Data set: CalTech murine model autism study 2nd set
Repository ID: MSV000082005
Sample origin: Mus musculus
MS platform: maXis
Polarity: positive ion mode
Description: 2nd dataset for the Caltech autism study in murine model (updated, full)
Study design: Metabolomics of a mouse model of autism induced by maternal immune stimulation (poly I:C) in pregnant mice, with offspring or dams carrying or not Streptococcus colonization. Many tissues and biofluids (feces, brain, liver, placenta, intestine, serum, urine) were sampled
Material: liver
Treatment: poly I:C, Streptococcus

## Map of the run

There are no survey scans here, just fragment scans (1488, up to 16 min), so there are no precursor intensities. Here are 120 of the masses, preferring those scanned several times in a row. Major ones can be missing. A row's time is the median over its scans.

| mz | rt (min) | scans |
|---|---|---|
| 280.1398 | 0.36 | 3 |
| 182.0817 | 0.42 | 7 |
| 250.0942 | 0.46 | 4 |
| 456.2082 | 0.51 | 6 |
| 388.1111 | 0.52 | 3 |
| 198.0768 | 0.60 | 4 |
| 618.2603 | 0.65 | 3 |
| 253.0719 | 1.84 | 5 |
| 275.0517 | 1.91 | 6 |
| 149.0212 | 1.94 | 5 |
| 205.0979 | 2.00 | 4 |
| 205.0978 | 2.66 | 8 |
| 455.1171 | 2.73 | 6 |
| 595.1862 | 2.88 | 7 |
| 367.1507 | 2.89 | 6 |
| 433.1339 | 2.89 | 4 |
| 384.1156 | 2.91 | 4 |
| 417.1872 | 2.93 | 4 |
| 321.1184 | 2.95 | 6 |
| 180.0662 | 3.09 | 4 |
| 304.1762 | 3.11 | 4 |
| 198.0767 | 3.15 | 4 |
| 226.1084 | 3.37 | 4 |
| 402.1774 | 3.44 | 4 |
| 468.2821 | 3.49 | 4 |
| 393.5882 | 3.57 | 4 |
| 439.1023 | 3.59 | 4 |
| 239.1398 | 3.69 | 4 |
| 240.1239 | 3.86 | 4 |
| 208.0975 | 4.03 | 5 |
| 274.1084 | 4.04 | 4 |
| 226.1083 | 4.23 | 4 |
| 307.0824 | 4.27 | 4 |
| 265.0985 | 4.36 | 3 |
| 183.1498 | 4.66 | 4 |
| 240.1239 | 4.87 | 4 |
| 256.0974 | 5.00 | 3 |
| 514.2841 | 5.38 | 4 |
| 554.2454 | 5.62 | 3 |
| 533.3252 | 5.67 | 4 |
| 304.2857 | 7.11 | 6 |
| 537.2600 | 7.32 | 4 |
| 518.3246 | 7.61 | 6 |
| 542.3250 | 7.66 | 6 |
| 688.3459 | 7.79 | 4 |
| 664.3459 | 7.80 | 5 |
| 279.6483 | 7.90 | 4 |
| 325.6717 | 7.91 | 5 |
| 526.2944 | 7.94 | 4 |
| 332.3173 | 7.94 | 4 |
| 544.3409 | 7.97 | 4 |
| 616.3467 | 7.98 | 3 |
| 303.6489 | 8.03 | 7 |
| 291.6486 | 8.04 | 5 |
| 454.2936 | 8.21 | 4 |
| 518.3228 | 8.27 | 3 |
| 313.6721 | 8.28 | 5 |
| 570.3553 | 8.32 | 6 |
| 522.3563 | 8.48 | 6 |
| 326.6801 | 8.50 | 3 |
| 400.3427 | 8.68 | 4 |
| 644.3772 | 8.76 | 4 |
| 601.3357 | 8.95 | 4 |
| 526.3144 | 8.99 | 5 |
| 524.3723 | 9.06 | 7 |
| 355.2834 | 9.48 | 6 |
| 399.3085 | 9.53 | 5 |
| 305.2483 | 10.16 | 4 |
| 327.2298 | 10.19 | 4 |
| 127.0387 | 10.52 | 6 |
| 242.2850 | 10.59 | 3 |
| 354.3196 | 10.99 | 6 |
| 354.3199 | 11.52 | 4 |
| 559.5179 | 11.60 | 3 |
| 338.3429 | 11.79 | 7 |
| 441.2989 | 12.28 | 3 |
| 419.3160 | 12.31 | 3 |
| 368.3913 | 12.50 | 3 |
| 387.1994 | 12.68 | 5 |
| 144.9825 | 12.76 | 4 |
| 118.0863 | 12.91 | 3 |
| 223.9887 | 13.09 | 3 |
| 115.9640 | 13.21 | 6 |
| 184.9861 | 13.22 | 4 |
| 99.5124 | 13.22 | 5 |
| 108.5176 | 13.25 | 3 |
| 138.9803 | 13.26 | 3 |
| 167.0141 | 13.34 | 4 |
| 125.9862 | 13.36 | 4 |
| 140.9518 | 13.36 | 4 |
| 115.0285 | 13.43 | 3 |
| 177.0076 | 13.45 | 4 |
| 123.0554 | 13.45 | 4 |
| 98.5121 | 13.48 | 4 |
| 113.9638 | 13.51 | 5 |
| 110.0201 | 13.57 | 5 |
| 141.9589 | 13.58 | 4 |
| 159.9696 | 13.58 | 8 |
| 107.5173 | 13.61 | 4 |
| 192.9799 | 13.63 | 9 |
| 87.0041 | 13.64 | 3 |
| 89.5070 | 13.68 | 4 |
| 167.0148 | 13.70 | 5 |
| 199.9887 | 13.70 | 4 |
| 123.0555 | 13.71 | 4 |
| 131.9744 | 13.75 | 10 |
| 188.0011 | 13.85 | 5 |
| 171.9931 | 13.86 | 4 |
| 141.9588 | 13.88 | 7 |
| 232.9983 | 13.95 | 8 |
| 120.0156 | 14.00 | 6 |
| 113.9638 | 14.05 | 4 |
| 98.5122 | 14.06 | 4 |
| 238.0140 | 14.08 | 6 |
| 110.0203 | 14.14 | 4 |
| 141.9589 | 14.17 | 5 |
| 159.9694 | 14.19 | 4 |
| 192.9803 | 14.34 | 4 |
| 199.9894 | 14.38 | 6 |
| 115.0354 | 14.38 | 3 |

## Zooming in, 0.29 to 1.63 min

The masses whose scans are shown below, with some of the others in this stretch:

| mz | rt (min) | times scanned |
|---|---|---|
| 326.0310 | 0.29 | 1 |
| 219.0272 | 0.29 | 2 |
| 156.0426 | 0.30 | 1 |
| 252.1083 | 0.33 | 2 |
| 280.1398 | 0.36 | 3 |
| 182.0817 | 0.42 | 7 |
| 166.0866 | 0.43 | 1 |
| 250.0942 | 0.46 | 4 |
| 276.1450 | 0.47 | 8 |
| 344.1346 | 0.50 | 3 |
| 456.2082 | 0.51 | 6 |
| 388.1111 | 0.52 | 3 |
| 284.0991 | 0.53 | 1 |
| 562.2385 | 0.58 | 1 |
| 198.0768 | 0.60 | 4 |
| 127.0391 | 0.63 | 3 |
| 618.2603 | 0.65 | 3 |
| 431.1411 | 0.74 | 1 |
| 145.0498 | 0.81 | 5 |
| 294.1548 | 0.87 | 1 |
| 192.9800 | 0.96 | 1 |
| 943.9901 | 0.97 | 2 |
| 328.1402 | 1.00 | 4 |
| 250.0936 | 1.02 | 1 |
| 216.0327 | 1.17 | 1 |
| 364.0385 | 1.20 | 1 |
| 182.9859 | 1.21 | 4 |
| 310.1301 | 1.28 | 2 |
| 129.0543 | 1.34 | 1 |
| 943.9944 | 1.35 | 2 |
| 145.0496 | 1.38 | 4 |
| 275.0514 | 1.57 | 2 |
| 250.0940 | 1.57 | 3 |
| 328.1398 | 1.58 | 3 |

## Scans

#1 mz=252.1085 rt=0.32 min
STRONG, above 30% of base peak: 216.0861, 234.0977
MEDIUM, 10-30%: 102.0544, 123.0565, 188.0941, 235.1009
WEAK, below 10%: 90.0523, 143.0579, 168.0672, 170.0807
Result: Likely formula C9H17NO7 ([M+H]+, ion C9H18NO7+). Estimated probability 0.96. Class: Carboxylic acids and derivatives.
Possible structures for C9H17NO7 [M+H]+ (probability):
- N-(1-Deoxy-1-fructosyl)alanine, CC(NCC1(O)OC(CO)C(O)C1O)C(=O)O (0.21)
- N-(1-deoxy-fructopyranos-1-yl)-alanine betaine, CC(NCC1(O)OCC(O)C(O)C1O)C(=O)O (0.16)
- CC(NC(C=O)C(O)C(O)C(O)CO)C(=O)O (0.14)
- CC(NCC(=O)C(O)C(O)C(O)CO)C(=O)O (0.04)
- not listed (0.45)
Peaks:
- m/z 234.0977 C9H16NO6+ (loss of H2O)
- m/z 216.0861 C9H14NO5+ (loss of 2 H2O)
- m/z 170.0807 C8H12NO3+
- m/z 102.0544 C4H8NO2+

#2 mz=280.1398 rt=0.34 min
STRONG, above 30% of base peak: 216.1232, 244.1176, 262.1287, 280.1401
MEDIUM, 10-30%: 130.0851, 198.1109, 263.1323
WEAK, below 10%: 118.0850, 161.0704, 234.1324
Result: Likely formula C11H21NO7 ([M+H]+, ion C11H22NO7+). Estimated probability 0.96. Class: Carboxylic acids and derivatives.
Possible structures for C11H21NO7 [M+H]+ (probability):
- N-(1-Deoxy-1-fructosyl)valine, CC(C)C(NCC1(O)OC(CO)C(O)C1O)C(=O)O (0.15)
- CC(C)C(NCC(=O)C(O)C(O)C(O)CO)C(=O)O (0.08)
- N-(1-deoxy-fructopyranos-1-yl)-valine betaine, CC(C)C(NCC1(O)OCC(O)C(O)C1O)C(=O)O (0.07)
- not listed (0.70)
Peaks:
- m/z 280.1401 C11H22NO7+ precursor
- m/z 262.1287 C11H20NO6+ (loss of H2O)
- m/z 244.1176 C11H18NO5+ (loss of 2 H2O)
- m/z 234.1324 C10H20NO5+ (loss of CH2O2)
- m/z 216.1232 C10H18NO4+ (loss of CH2O2 + H2O)

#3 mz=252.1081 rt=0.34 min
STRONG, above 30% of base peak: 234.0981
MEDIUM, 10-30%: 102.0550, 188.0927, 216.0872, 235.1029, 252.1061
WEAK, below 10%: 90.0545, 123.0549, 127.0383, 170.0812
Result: Likely formula C9H17NO7 ([M+H]+, ion C9H18NO7+). Estimated probability 0.96. Class: Carboxylic acids and derivatives.
Possible structures for C9H17NO7 [M+H]+ (probability):
- N-(1-Deoxy-1-fructosyl)alanine, CC(NCC1(O)OC(CO)C(O)C1O)C(=O)O (0.21)
- N-(1-deoxy-fructopyranos-1-yl)-alanine betaine, CC(NCC1(O)OCC(O)C(O)C1O)C(=O)O (0.16)
- CC(NC(C=O)C(O)C(O)C(O)CO)C(=O)O (0.14)
- CC(NCC(=O)C(O)C(O)C(O)CO)C(=O)O (0.04)
- not listed (0.45)
Peaks:
- m/z 252.1061 C9H18NO7+ precursor
- m/z 234.0981 C9H16NO6+ (loss of H2O)
- m/z 216.0872 C9H14NO5+ (loss of 2 H2O)
- m/z 188.0927 C8H14NO4+ (loss of CH2O2 + H2O)
- m/z 170.0812 C8H12NO3+
- m/z 127.0383 C6H7O3+
- m/z 102.0550 C4H8NO2+
- m/z 90.0545 C3H8NO2+

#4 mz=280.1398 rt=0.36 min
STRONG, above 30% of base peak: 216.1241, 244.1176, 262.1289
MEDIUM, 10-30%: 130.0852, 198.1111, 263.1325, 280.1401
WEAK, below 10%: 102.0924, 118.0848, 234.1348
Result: Likely formula C11H21NO7 ([M+H]+, ion C11H22NO7+). Estimated probability 0.97. Class: Carboxylic acids and derivatives.
Possible structures for C11H21NO7 [M+H]+ (probability):
- N-(1-Deoxy-1-fructosyl)valine, CC(C)C(NCC1(O)OC(CO)C(O)C1O)C(=O)O (0.15)
- CC(C)C(NCC(=O)C(O)C(O)C(O)CO)C(=O)O (0.08)
- N-(1-deoxy-fructopyranos-1-yl)-valine betaine, CC(C)C(NCC1(O)OCC(O)C(O)C1O)C(=O)O (0.07)
- not listed (0.70)
Peaks:
- m/z 280.1401 C11H22NO7+ precursor
- m/z 262.1289 C11H20NO6+ (loss of H2O)
- m/z 244.1176 C11H18NO5+ (loss of 2 H2O)
- m/z 234.1348 C10H20NO5+ (loss of CH2O2)
- m/z 216.1241 C10H18NO4+ (loss of CH2O2 + H2O)
- m/z 130.0852 C6H12NO2+
- m/z 102.0924 C5H12NO+

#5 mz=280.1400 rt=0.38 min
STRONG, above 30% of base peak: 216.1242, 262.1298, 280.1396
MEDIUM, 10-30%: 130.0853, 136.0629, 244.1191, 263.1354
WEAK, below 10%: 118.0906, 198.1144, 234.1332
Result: Likely formula C11H21NO7 ([M+H]+, ion C11H22NO7+). Estimated probability 0.95. Class: Carboxylic acids and derivatives.
Possible structures for C11H21NO7 [M+H]+ (probability):
- N-(1-Deoxy-1-fructosyl)valine, CC(C)C(NCC1(O)OC(CO)C(O)C1O)C(=O)O (0.15)
- CC(C)C(NCC(=O)C(O)C(O)C(O)CO)C(=O)O (0.08)
- N-(1-deoxy-fructopyranos-1-yl)-valine betaine, CC(C)C(NCC1(O)OCC(O)C(O)C1O)C(=O)O (0.07)
- not listed (0.70)
Peaks:
- m/z 280.1396 C11H22NO7+ precursor
- m/z 262.1298 C11H20NO6+ (loss of H2O)
- m/z 244.1191 C11H18NO5+ (loss of 2 H2O)
- m/z 234.1332 C10H20NO5+ (loss of CH2O2)
- m/z 216.1242 C10H18NO4+ (loss of CH2O2 + H2O)
- m/z 130.0853 C6H12NO2+

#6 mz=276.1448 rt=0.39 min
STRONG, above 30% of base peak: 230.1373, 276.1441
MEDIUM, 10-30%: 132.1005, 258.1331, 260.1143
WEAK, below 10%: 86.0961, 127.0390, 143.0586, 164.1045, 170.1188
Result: Composition C12H22NO6+; not identified further. Estimated probability 0.93. Class: Carboxylic acids and derivatives.
Peaks:
- m/z 276.1441 C12H22NO6+ precursor
- m/z 260.1143 C11H18NO6+ (loss of CH4)
- m/z 258.1331 C12H20NO5+ (loss of H2O)
- m/z 230.1373 C11H20NO4+ (loss of CH2O2)
- m/z 170.1188 C9H16NO2+
- m/z 127.0390 C6H7O3+
- m/z 86.0961 C5H12N+

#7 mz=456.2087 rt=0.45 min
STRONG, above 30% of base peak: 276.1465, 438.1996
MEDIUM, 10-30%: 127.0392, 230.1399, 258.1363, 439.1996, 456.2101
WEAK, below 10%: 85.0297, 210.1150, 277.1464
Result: Likely formula C18H33NO12 ([M+H]+, ion C18H34NO12+). Estimated probability 0.94.
Peaks:
- m/z 456.2101 C18H34NO12+ precursor
- m/z 438.1996 C18H32NO11+ (loss of H2O)
- m/z 276.1465 C12H22NO6+
- m/z 230.1399 C11H20NO4+
- m/z 127.0392 C6H7O3+
- m/z 85.0297 C4H5O2+

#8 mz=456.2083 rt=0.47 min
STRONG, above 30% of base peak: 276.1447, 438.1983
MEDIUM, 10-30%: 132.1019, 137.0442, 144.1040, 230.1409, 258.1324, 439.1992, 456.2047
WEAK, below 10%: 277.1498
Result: Likely formula C18H33NO12 ([M+H]+, ion C18H34NO12+). Estimated probability 0.94.
Peaks:
- m/z 456.2047 C18H34NO12+ precursor
- m/z 438.1983 C18H32NO11+ (loss of H2O)
- m/z 276.1447 C12H22NO6+
- m/z 258.1324 C12H20NO5+
- m/z 230.1409 C11H20NO4+
- m/z 137.0442 C4H9O5+
- m/z 132.1019 C6H14NO2+

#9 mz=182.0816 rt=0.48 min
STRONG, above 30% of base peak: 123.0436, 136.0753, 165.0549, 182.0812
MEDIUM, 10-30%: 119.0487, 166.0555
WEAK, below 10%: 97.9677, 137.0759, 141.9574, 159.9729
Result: Tyrosine, C9H11NO3, [M+H]+, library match (level 2). SMILES c1(O)ccc(CC(N)C(=O)O)cc1 No standard was run, so an isomer is possible. (Organic acids and derivatives / Carboxylic acids and derivatives).
Peaks:
- m/z 182.0812 C9H12NO3+ precursor
- m/z 165.0549 C9H9O3+ (loss of NH3)
- m/z 136.0753 C8H10NO+ (loss of CH2O2)
- m/z 123.0436 C7H7O2+ (loss of C2H5NO)
- m/z 119.0487 C8H7O+ (loss of CH5NO2)

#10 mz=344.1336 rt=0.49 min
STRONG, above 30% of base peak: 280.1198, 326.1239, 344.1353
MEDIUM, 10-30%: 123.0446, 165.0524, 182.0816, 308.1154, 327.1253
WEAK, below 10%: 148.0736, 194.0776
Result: [M+H]+ of C15H21NO8; a weak lead is N-(1-deoxy-fructopyranos-1-yl)-tyrosine betaine, O=C(O)C(Cc1ccc(O)cc1)NCC1(O)OCC(O)C(O)C1O or something close to it. Estimated probability 0.50. Class: Carboxylic acids and derivatives.
Possible structures for C15H21NO8 [M+H]+ (probability):
- N-(1-deoxy-fructopyranos-1-yl)-tyrosine betaine, O=C(O)C(Cc1ccc(O)cc1)NCC1(O)OCC(O)C(O)C1O (0.25)
- N-Fructosyl tyrosine, O=C(O)C(Cc1ccc(O)cc1)NCC1(O)OC(CO)C(O)C1O (0.17)
- not listed (0.58)
Peaks:
- m/z 344.1353 C15H22NO8+ precursor
- m/z 326.1239 C15H20NO7+ (loss of H2O)
- m/z 308.1154 C15H18NO6+ (loss of 2 H2O)
- m/z 280.1198 C14H18NO5+ (loss of CH2O2 + H2O)
- m/z 182.0816 C9H12NO3+
- m/z 123.0446 C7H7O2+

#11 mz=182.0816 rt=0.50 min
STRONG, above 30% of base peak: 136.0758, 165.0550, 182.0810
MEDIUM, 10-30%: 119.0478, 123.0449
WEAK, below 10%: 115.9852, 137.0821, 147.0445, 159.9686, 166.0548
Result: Tyrosine, C9H11NO3, [M+H]+, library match (level 2). SMILES OC(=O)C(N)Cc1ccc(O)cc1. Class: Organic acids and derivatives > Carboxylic acids and derivatives.
Peaks:
- m/z 182.0810 C9H12NO3+ precursor
- m/z 165.0550 C9H9O3+ (loss of NH3)
- m/z 147.0445 C9H7O2+ (loss of H2O + NH3)
- m/z 136.0758 C8H10NO+ (loss of CH2O2)
- m/z 123.0449 C7H7O2+ (loss of C2H5NO)

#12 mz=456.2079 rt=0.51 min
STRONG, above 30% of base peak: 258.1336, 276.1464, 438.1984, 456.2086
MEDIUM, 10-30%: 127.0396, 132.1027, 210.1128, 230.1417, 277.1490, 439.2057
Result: Likely formula C18H33NO12 ([M+H]+, ion C18H34NO12+). Estimated probability 0.94.
Peaks:
- m/z 456.2086 C18H34NO12+ precursor
- m/z 438.1984 C18H32NO11+ (loss of H2O)
- m/z 276.1464 C12H22NO6+
- m/z 258.1336 C12H20NO5+
- m/z 210.1128 C11H16NO3+
- m/z 132.1027 C6H14NO2+
- m/z 127.0396 C6H7O3+

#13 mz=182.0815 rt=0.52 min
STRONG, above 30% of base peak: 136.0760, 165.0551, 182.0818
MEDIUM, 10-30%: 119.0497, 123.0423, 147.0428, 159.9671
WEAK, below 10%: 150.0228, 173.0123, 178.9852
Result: Neutral formula C9H11NO3 ([M+H]+); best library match Tyrosine, SMILES NC(Cc1ccc(O)cc1)C(=O)O. No standard was run, so an isomer is possible. (Organic acids and derivatives > Carboxylic acids and derivatives).
Peaks:
- m/z 182.0818 C9H12NO3+ precursor
- m/z 165.0551 C9H9O3+ (loss of NH3)
- m/z 136.0760 C8H10NO+ (loss of CH2O2)
- m/z 119.0497 C8H7O+ (loss of CH5NO2)

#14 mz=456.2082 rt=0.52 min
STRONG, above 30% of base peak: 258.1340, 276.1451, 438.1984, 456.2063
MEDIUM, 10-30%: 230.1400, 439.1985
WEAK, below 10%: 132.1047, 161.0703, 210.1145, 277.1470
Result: Likely formula C18H33NO12 ([M+H]+, ion C18H34NO12+). Estimated probability 0.94.
Peaks:
- m/z 456.2063 C18H34NO12+ precursor
- m/z 438.1984 C18H32NO11+ (loss of H2O)
- m/z 276.1451 C12H22NO6+
- m/z 258.1340 C12H20NO5+
- m/z 230.1400 C11H20NO4+

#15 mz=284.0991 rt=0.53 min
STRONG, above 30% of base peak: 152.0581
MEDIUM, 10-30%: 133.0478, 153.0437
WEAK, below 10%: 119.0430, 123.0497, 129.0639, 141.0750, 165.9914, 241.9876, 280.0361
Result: Likely formula C10H13N5O5 ([M+H]+, ion C10H14N5O5+). Estimated probability 0.93. Class: Purine nucleosides.
Possible structures for C10H13N5O5 [M+H]+ (probability):
- Guanosine, Nc1nc2c(ncn2C2OC(CO)C(O)C2O)c(=O)[nH]1 (0.26)
- Crotonoside, Nc1nc(O)nc2c1ncn2C1OC(CO)C(O)C1O (0.04)
- not listed (0.70)

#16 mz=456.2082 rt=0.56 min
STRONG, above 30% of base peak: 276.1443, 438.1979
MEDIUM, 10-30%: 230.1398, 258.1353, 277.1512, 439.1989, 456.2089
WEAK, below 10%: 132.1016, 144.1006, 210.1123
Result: Likely formula C18H33NO12 ([M+H]+, ion C18H34NO12+). Estimated probability 0.96.
Peaks:
- m/z 456.2089 C18H34NO12+ precursor
- m/z 438.1979 C18H32NO11+ (loss of H2O)
- m/z 276.1443 C12H22NO6+
- m/z 258.1353 C12H20NO5+
- m/z 230.1398 C11H20NO4+
- m/z 210.1123 C11H16NO3+
- m/z 132.1016 C6H14NO2+

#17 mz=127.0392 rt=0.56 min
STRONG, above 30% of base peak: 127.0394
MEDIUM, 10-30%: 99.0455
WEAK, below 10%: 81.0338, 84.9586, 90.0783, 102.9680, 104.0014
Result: Composition C6H7O3+; not identified further. Another ion of the same compound would help confirm this. Estimated probability 0.93.
Peaks:
- m/z 127.0394 C6H7O3+ precursor
- m/z 99.0455 C5H7O2+ (loss of CO)
- m/z 81.0338 C5H5O+ (loss of CH2O2)

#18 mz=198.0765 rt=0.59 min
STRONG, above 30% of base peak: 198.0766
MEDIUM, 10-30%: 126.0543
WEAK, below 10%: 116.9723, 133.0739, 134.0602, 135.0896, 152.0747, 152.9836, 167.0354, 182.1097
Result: Likely formula C9H11NO4 ([M+H]+, ion C9H12NO4+). Estimated probability 0.91.
Peaks:
- m/z 198.0766 C9H12NO4+ precursor
- m/z 167.0354 C8H7O4+ (loss of CH5N)
- m/z 134.0602 C8H8NO+ (loss of CH2O2 + H2O)
- m/z 126.0543 C6H8NO2+ (loss of C3H4O2)

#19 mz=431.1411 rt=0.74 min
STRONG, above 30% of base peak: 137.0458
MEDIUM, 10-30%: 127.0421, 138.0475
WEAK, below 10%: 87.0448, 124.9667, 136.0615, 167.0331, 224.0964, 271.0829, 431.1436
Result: Ion formula probably C16H23N4O10+. This scan alone may not settle the call. Estimated probability 0.74.
Possible structures for C16H22N4O10 [M+H]+ (probability):
- O=c1[nH]cnc2c1ncn2C1OC(CO)C(OC2OC(CO)C(O)C(O)C2O)C1O (0.05)
- O=c1[nH]cnc2c1ncn2C1OC(CO)C(O)C1OC1OC(CO)C(O)C(O)C1O (0.05)
- not listed (0.90)
Peaks:
- m/z 431.1436 C16H23N4O10+ precursor
- m/z 127.0421 C9H5N+•

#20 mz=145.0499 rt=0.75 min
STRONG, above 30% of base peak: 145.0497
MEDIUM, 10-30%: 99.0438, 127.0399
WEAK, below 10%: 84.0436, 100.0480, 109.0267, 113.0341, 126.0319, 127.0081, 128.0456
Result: Composition C6H9O4+; not identified further. This scan alone may not settle the call. Estimated probability 0.97.
Peaks:
- m/z 145.0497 C6H9O4+ precursor
- m/z 127.0399 C6H7O3+ (loss of H2O)
- m/z 99.0438 C5H7O2+ (loss of CH2O2)

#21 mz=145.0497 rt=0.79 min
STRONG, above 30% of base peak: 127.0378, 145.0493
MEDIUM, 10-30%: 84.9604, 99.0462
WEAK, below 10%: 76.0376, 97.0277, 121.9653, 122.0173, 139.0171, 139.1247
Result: Composition C6H9O4+; not identified further. This scan alone may not settle the call.

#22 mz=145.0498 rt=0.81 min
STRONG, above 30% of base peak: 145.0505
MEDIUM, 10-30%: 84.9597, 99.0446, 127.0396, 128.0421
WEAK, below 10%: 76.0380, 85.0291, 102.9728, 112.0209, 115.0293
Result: Composition C6H9O4+; not identified further.

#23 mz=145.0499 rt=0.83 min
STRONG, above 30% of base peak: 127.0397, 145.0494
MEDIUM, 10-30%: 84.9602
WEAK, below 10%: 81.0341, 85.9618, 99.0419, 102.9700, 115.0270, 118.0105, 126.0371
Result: Composition C6H9O4+; not identified further.

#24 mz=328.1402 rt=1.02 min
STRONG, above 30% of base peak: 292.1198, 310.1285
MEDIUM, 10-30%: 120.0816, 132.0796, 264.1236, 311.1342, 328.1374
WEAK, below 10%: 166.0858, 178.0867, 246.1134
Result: Likely formula C15H21NO7 ([M+H]+, ion C15H22NO7+). Estimated probability 0.96. Class: Carboxylic acids and derivatives.
Peaks:
- m/z 328.1374 C15H22NO7+ precursor
- m/z 310.1285 C15H20NO6+ (loss of H2O)
- m/z 292.1198 C15H18NO5+ (loss of 2 H2O)
- m/z 264.1236 C14H18NO4+ (loss of CH2O2 + H2O)
- m/z 246.1134 C14H16NO3+
- m/z 178.0867 C10H12NO2+
- m/z 166.0858 C9H12NO2+
- m/z 120.0816 C8H10N+

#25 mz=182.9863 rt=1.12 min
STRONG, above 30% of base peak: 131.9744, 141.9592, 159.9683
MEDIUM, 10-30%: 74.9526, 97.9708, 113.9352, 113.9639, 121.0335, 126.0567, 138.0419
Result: Likely inorganic or metal-containing ion. Estimated probability 0.80.

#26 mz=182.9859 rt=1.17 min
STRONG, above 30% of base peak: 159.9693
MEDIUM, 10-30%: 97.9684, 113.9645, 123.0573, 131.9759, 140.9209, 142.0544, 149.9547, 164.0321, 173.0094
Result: Likely inorganic or metal-containing ion. This scan alone may not settle the call. Estimated probability 0.77.

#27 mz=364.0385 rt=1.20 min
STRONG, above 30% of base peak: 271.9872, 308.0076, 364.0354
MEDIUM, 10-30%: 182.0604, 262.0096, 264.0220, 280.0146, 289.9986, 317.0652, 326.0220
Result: Formula candidates: C16H9F3N3O2S+ 0.87.

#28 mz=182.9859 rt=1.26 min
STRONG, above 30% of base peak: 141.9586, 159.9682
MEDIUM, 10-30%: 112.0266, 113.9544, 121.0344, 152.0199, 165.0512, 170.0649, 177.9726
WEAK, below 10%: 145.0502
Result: Likely inorganic or metal-containing ion. This scan alone may not settle the call. Estimated probability 0.76.

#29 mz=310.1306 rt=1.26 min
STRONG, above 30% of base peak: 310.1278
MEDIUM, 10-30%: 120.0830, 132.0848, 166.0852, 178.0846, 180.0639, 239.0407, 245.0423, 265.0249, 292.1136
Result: Ion formula probably C15H20NO6+. This scan alone may not settle the call.

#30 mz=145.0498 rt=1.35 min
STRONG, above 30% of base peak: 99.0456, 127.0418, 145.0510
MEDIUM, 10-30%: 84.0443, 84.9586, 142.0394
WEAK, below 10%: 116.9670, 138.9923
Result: Ion formula probably C6H9O4+. This scan alone may not settle the call.

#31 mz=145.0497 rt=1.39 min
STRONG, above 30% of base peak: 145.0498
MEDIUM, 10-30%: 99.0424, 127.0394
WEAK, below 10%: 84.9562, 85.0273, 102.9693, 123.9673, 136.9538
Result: Composition C6H9O4+; not identified further. This scan alone may not settle the call.

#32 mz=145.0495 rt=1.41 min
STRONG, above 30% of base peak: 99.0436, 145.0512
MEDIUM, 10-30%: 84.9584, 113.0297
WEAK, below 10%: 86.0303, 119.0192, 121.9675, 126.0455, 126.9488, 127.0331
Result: Composition C6H9O4+; not identified further.

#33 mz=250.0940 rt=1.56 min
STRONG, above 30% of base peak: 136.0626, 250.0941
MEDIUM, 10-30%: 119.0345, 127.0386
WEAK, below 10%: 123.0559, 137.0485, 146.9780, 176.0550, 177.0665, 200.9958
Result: Likely formula C10H11N5O3 ([M+H]+, ion C10H12N5O3+). Estimated probability 0.81.
Possible structures for C10H11N5O3 [M+H]+ (probability):
- Nc1ncnc2c1ncn2C1OC(CO)C=C1O (0.10)
- Nc1ncnc2c1ncn2C1C=C(O)C(CO)O1 (in silico) (0.06)
- Nc1ncnc2c1ncn2C1OC(CO)C2OC21 (0.03)
- not listed (0.81)
Peaks:
- m/z 250.0941 C10H12N5O3+ precursor
- m/z 177.0665 C9H9N2O2+ (loss of CH3N3O)
- m/z 136.0626 C5H6N5+
- m/z 127.0386 C6H7O3+
- m/z 123.0559 C6H7N2O+
- m/z 119.0345 C5H3N4+

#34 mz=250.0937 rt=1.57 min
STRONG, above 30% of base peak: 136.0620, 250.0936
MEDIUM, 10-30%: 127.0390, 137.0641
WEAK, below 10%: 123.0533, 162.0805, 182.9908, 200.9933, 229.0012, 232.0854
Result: Likely formula C10H11N5O3 ([M+H]+, ion C10H12N5O3+). This scan alone may not settle the call. Estimated probability 0.79.
Possible structures for C10H11N5O3 [M+H]+ (probability):
- Nc1ncnc2c1ncn2C1OC(CO)C=C1O (0.09)
- Nc1ncnc2c1ncn2C1C=C(O)C(CO)O1 (in silico) (0.05)
- Nc1ncnc2c1ncn2C1OC(CO)C2OC21 (0.03)
- not listed (0.83)
Peaks:
- m/z 250.0936 C10H12N5O3+ precursor
- m/z 136.0620 C5H6N5+
- m/z 127.0390 C6H7O3+

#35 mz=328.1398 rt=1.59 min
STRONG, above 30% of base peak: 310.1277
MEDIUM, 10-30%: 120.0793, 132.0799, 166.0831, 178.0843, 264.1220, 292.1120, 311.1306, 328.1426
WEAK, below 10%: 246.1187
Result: Likely formula C15H21NO7 ([M+H]+, ion C15H22NO7+). Estimated probability 0.84.
Possible structures for C15H21NO7 [M+H]+ (probability):
- O=CC(NC(Cc1ccccc1)C(=O)O)C(O)C(O)C(O)CO (0.19)
- not listed (0.81)
Peaks:
- m/z 328.1426 C15H22NO7+ precursor
- m/z 310.1277 C15H20NO6+ (loss of H2O)
- m/z 264.1220 C14H18NO4+ (loss of CH2O2 + H2O)
- m/z 132.0799 C9H10N+

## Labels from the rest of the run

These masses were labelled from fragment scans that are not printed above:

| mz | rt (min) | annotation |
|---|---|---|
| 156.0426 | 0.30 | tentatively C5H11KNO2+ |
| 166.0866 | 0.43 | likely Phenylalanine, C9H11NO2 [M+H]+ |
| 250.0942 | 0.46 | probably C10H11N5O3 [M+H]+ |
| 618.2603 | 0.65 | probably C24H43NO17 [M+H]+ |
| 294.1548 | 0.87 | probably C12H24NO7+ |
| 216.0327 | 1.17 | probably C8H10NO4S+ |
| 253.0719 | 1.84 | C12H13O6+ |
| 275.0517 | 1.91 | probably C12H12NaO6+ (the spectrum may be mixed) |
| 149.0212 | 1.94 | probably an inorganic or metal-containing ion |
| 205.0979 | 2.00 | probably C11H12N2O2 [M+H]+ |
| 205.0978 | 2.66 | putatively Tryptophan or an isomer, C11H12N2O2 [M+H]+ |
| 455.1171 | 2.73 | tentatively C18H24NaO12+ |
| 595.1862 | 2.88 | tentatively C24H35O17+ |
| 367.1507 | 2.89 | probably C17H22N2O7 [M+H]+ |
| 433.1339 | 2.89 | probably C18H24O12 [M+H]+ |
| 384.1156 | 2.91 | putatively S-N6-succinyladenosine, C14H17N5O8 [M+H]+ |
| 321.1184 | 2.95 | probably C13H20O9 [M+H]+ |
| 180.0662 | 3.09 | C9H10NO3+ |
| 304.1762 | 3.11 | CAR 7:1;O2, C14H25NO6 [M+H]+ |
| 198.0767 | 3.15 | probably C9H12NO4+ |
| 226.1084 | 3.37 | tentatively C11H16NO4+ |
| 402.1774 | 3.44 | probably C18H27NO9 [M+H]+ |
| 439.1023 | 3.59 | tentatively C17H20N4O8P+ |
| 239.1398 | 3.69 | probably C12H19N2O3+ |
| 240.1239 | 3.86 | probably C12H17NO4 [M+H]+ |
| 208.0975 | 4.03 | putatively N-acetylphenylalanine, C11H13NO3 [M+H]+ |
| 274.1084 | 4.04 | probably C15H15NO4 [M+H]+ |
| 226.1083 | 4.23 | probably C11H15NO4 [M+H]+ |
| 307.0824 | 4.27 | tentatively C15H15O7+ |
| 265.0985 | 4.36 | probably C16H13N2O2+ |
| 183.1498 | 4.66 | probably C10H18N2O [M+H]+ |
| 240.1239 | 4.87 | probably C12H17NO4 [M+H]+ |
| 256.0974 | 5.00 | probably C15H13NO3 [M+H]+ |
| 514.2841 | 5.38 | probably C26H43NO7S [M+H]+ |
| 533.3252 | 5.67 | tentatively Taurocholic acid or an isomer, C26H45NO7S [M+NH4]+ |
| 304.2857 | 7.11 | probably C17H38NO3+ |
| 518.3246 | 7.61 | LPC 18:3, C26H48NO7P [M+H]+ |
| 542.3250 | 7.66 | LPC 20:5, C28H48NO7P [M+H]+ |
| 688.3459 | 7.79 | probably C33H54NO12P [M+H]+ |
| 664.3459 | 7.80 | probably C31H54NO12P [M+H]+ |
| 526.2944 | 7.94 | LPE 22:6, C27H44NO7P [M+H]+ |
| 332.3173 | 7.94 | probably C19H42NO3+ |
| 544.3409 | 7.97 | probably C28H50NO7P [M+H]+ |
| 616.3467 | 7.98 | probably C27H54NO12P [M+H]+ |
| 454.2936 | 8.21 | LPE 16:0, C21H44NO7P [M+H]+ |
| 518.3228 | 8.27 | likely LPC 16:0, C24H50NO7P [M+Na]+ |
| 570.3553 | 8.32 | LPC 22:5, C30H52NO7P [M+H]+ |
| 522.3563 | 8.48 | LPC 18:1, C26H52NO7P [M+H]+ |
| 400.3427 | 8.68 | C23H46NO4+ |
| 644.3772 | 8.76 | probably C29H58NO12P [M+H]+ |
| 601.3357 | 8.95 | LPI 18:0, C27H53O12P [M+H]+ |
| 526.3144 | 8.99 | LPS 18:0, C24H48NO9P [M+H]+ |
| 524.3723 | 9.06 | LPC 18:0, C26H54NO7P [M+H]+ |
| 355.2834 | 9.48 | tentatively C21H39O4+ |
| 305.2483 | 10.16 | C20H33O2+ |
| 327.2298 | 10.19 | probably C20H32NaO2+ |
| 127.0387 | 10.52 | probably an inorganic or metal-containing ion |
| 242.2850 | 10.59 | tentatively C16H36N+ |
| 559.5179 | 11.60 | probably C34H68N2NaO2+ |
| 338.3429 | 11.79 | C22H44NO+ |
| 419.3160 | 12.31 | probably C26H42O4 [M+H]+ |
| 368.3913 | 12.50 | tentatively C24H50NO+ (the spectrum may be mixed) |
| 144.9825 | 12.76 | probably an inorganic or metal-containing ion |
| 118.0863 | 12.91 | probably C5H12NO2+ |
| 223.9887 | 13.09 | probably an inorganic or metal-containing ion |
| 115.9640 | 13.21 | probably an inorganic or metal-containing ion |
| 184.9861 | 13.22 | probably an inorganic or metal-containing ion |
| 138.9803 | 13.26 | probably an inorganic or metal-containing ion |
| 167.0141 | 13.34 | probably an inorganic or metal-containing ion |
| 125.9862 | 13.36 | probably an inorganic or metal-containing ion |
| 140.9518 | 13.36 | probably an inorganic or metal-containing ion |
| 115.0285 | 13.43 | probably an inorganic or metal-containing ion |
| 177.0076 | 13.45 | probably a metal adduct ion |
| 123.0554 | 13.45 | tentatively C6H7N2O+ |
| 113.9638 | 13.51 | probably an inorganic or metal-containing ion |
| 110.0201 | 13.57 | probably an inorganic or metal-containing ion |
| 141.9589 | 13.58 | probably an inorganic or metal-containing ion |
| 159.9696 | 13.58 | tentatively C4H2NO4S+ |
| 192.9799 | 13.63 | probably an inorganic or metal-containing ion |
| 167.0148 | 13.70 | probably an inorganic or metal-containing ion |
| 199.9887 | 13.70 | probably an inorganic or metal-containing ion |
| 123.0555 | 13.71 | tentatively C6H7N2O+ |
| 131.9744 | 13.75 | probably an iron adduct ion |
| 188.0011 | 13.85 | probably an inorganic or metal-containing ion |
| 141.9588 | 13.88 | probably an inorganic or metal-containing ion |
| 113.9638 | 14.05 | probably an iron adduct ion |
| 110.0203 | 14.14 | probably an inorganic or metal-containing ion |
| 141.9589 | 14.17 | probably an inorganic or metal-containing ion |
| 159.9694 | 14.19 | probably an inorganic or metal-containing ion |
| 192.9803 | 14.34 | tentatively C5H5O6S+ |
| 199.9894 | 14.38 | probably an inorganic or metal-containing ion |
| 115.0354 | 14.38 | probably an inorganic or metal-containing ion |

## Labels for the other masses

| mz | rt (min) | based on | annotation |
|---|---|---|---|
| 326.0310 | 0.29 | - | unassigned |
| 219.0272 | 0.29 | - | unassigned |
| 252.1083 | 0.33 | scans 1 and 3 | probably C9H17NO7 [M+H]+ |
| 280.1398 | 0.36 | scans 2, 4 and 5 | probably C11H21NO7 [M+H]+ |
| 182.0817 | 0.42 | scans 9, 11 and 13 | putatively Tyrosine, C9H11NO3 [M+H]+ |
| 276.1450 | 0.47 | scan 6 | C12H22NO6+ |
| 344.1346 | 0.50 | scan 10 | tentatively N-(1-deoxy-fructopyranos-1-yl)-tyrosine betaine or an isomer, C15H21NO8 [M+H]+ |
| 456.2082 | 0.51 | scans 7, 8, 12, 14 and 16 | probably C18H33NO12 [M+H]+ |
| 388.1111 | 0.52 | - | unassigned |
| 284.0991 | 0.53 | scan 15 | probably C10H13N5O5 [M+H]+ |
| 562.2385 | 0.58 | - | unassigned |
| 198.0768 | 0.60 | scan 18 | probably C9H11NO4 [M+H]+ |
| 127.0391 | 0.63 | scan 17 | probably C6H7O3+ |
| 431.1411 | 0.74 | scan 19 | tentatively C16H23N4O10+ |
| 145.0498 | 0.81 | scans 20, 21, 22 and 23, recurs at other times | probably C6H9O4+ (perhaps background, or a peak's tail) |
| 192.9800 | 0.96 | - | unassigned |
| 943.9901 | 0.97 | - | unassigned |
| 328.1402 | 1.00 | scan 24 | probably C15H21NO7 [M+H]+ |
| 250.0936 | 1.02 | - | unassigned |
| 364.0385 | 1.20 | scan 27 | unassigned |
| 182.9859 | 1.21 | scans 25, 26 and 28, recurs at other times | probably an inorganic or metal-containing ion (perhaps background, or a peak's tail) |
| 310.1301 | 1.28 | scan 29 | tentatively C15H20NO6+ |
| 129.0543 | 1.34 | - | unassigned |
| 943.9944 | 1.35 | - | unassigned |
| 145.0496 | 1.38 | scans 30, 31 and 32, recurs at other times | tentatively C6H9O4+ (perhaps background, or a peak's tail) |
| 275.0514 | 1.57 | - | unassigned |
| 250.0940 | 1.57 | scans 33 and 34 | probably C10H11N5O3 [M+H]+ |
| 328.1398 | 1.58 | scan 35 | probably C15H21NO7 [M+H]+ |
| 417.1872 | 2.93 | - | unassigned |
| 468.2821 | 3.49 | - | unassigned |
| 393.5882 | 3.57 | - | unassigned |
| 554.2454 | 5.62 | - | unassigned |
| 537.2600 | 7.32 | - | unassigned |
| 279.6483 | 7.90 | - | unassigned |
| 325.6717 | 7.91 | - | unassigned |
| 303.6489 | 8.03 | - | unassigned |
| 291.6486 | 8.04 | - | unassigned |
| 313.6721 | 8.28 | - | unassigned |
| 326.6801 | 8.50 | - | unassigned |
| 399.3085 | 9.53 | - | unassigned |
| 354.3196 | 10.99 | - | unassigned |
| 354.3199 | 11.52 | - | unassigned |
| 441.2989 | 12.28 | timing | probably [M+Na]+ of the molecule that gives 419.3160 (C26H42O4) |
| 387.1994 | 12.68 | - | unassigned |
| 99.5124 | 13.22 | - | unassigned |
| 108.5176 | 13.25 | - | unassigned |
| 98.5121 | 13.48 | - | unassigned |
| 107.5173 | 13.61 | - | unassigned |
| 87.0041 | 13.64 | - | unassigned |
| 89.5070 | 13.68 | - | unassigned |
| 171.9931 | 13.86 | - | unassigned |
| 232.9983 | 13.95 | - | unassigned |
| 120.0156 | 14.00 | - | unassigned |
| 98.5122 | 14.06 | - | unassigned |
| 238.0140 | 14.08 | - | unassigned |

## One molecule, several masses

- At 12.31 min, 2 masses probably come from one molecule, C26H42O4: 419.3160 [M+H]+ and 441.2989 [M+Na]+.